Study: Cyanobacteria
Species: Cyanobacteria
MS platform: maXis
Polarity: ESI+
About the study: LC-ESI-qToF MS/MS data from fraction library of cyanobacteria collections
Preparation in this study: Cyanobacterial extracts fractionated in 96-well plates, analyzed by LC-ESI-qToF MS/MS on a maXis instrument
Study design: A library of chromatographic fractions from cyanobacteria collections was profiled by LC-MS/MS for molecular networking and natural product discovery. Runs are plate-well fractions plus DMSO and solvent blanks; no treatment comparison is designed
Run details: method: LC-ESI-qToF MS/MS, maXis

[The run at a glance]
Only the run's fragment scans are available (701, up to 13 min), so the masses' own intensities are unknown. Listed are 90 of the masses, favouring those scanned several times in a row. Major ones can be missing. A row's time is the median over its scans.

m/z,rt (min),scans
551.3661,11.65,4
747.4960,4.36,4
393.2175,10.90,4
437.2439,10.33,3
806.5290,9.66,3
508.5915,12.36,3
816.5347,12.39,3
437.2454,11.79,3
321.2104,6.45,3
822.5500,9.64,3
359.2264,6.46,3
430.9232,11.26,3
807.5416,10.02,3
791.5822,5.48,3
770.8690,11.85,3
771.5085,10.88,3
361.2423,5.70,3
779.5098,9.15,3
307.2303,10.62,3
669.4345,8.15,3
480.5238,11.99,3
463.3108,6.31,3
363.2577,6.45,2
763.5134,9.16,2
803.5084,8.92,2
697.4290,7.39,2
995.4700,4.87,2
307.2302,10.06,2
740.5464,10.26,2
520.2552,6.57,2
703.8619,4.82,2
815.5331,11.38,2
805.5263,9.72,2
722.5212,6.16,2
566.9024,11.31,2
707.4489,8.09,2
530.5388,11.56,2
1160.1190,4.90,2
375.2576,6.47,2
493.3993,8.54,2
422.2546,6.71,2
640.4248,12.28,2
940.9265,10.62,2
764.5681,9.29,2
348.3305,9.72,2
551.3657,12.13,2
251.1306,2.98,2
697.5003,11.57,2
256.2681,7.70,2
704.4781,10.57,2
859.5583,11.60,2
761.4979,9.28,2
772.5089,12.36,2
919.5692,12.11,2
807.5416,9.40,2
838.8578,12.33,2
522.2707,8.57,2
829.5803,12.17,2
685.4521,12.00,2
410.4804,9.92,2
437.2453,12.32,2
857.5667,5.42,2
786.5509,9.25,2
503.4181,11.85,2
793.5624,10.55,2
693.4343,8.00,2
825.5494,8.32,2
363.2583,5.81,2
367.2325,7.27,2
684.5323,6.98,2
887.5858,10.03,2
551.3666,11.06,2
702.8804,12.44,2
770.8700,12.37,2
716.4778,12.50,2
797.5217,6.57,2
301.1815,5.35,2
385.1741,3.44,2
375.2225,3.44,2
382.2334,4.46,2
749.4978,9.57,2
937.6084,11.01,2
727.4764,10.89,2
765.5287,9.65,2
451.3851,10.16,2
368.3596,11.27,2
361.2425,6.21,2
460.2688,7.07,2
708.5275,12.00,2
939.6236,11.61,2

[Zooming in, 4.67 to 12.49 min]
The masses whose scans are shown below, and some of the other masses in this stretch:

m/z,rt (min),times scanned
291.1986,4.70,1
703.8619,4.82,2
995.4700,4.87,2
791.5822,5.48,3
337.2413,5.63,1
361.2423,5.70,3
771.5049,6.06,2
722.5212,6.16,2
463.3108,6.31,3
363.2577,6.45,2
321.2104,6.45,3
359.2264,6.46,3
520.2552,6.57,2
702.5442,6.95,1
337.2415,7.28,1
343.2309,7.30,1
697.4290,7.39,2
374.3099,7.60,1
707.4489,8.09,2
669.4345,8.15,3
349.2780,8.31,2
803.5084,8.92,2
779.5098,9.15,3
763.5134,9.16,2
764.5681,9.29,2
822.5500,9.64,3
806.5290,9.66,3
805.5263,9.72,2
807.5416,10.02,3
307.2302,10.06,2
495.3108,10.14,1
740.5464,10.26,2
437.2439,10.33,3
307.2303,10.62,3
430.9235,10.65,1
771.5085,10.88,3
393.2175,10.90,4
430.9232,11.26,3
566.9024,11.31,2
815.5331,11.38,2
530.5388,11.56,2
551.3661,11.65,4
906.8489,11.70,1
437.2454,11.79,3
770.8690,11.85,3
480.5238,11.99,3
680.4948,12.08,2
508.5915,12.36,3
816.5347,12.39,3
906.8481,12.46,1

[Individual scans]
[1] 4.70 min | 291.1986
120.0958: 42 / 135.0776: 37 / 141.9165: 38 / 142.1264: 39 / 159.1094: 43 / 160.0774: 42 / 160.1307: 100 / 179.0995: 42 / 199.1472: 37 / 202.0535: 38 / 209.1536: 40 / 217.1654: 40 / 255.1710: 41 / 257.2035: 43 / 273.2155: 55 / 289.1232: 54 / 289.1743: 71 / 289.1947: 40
Best ion formula, uncertain: C18H27O3+. This scan alone may not settle the call.

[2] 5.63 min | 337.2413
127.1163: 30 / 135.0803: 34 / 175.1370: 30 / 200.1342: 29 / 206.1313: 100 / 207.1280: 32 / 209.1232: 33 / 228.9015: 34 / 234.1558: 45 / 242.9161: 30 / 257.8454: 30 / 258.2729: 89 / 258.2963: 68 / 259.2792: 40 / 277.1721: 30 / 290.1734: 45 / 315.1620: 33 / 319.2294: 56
Best ion formula, uncertain: C20H33O4+. This scan alone may not settle the call.

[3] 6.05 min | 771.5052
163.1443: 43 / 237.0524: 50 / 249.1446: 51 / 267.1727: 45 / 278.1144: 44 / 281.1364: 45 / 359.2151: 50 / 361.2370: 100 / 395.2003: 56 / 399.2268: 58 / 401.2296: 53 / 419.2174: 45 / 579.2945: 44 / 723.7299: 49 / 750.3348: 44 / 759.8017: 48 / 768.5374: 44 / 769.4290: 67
Best ion formula, uncertain: C41H67N6O8+. This ion alone may not settle the call.
Annotated peaks:
- 163.1443 = C7H19N2O2+

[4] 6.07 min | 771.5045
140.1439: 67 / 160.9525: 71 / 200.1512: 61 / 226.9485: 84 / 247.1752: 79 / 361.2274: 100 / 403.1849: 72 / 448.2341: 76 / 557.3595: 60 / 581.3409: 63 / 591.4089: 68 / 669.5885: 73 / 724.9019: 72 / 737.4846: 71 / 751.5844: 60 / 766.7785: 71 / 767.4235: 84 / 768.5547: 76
Best ion formula, uncertain: C41H67N6O8+. This ion alone may not settle the call.
Annotated peaks:
- 140.1439 = C9H18N+
- 200.1512 = C8H18N5O+
- 247.1752 = C10H23N4O3+
- 448.2341 = C24H34NO7+

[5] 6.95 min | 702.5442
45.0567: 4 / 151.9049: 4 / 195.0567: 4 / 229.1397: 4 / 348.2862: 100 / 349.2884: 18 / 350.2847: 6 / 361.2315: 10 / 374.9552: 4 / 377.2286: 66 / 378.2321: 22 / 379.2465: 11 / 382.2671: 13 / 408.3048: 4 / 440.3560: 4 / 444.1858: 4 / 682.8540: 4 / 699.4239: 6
Best ion formula, uncertain: C39H77NO7P+.

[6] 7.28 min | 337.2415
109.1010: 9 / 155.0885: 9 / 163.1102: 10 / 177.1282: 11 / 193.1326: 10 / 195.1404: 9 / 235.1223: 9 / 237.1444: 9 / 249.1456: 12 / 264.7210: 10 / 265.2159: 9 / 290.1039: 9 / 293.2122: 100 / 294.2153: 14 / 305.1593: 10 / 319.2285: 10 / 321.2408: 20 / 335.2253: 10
Best ion formula, uncertain: C20H33O4+. This scan alone may not settle the call.
Annotated peaks:
- 109.1010 = C8H13+
- 163.1102 = C11H15O+
- 177.1282 = C12H17O+
- 249.1456 = C15H21O3+ (loss of C5H12O)
- 265.2159 = C17H29O2+ (loss of C3H4O2)
- 293.2122 = C18H29O3+ (loss of C2H4O)
- 319.2285 = C20H31O3+ (loss of H2O)

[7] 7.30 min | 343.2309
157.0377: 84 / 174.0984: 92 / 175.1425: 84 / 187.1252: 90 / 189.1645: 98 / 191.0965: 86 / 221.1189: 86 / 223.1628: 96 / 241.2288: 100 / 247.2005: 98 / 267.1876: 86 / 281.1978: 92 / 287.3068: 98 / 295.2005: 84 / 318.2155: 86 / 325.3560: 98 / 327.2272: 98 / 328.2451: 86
Best ion formula, uncertain: C22H31O3+. This scan alone may not settle the call.

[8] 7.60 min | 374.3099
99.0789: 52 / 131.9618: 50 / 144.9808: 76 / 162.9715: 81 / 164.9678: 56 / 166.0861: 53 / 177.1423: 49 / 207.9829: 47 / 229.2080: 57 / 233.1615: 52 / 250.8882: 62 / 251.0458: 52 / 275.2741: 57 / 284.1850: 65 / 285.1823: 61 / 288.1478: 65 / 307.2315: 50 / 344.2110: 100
Best ion formula, uncertain: C24H40NO2+. This scan alone may not settle the call.

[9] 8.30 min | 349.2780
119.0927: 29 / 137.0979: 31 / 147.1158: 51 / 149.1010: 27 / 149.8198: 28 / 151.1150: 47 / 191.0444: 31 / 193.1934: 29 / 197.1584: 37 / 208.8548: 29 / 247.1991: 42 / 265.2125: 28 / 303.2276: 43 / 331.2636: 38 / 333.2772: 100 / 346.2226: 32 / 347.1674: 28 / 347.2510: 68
Best ion formula, uncertain: C22H37O3+. This scan alone may not settle the call.

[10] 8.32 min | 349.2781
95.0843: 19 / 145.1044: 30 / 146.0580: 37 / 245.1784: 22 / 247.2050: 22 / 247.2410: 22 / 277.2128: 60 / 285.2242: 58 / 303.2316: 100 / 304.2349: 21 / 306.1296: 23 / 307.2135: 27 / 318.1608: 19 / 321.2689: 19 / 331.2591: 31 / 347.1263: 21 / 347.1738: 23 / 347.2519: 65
Best ion formula, uncertain: C22H37O3+. This scan alone may not settle the call.

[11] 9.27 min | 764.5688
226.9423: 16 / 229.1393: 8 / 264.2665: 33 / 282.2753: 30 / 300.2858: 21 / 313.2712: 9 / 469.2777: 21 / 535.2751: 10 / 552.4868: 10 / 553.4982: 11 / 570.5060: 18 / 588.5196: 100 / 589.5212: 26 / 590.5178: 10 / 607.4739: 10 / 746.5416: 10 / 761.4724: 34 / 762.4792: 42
Tentatively the lipid HexCer 38:5;O3 (C44H77NO9, [M+H]+).
Annotated peaks:
- 264.2665 = C18H34N+
- 313.2712 = C19H37O3+
- 469.2777 = C25H41O8+
- 553.4982 = C38H65O2+
- 590.5178 = C37H68NO4+
- 607.4739 = C33H67O9+

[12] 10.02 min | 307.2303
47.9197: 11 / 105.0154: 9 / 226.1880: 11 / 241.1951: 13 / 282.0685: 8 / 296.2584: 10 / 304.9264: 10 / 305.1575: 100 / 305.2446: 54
Best ion formula, uncertain: C19H31O3+. This scan alone may not settle the call.

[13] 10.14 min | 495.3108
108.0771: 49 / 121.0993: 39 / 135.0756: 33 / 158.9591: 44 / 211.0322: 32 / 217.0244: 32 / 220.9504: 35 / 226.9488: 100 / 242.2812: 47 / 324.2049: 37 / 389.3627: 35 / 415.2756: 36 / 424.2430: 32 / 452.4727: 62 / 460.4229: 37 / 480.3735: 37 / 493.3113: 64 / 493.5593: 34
Best ion formula, uncertain: C29H44NaO5+. This ion alone may not settle the call.

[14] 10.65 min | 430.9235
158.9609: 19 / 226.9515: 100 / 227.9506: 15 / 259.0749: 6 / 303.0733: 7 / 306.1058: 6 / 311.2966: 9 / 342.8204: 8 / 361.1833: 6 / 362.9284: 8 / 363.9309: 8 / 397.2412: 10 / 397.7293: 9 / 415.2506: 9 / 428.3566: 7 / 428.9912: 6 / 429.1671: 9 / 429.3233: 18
Reads as inorganic or metal-containing ion. This scan alone may not settle the call.

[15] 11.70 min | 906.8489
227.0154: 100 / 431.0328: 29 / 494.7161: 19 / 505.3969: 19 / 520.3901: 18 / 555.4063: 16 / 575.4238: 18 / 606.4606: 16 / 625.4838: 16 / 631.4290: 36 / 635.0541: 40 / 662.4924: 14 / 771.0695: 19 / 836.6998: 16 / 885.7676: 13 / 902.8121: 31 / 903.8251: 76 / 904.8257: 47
Best ion formula, uncertain: C57H112NO6+. Much of the strong signal is not assigned to this ion.

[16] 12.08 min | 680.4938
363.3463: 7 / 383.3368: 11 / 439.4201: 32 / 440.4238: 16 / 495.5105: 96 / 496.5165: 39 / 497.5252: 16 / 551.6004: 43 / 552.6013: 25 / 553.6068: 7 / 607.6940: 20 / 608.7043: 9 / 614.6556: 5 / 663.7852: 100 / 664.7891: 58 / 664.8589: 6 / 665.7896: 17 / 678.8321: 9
Reads as inorganic or metal-containing ion.

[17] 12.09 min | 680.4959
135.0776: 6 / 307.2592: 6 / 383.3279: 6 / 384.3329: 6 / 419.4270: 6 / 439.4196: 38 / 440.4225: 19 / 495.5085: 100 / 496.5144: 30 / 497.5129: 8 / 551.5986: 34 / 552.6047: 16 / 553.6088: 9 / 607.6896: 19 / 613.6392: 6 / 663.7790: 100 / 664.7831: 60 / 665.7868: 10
Reads as inorganic or metal-containing ion. This scan alone may not settle the call.

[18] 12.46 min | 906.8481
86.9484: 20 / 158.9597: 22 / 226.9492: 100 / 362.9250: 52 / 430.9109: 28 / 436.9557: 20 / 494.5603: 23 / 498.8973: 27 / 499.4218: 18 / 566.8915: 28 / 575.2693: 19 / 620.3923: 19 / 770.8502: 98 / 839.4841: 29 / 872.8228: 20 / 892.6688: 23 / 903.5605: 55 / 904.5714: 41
Best ion formula, uncertain: C57H112NO6+. This scan alone may not settle the call. Much of the strong signal is not assigned to this ion.

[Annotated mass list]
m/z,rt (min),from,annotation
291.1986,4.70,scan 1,tentatively C18H27O3+
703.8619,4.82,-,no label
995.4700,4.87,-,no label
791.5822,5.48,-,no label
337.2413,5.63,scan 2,tentatively C20H33O4+
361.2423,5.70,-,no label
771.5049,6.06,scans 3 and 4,tentatively C41H67N6O8+
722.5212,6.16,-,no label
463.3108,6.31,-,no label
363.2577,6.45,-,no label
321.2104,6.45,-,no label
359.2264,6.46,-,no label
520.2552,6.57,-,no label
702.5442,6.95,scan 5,tentatively C39H77NO7P+
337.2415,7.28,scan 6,tentatively C20H33O4+
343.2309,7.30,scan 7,tentatively C22H31O3+
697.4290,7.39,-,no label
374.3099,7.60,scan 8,tentatively C24H40NO2+
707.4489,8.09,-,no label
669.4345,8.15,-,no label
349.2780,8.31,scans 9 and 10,tentatively C22H37O3+
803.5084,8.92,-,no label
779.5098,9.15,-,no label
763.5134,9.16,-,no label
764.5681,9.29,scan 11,"tentatively HexCer 38:5;O3, C44H77NO9 [M+H]+"
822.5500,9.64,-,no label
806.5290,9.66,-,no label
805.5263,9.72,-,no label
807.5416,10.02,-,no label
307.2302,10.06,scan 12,tentatively C19H31O3+
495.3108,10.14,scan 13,tentatively C29H44NaO5+
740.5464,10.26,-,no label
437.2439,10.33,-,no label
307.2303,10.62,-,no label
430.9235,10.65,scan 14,probably an inorganic or metal-containing ion
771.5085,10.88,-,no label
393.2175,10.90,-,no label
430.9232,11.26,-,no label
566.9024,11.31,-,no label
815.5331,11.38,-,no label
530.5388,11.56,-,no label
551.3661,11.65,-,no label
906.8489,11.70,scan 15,tentatively C57H112NO6+ (the spectrum may be mixed)
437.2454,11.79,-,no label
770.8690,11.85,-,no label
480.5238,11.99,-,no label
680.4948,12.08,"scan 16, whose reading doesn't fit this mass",no label
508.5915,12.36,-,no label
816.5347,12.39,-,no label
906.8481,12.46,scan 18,tentatively C57H112NO6+ (the spectrum may be mixed)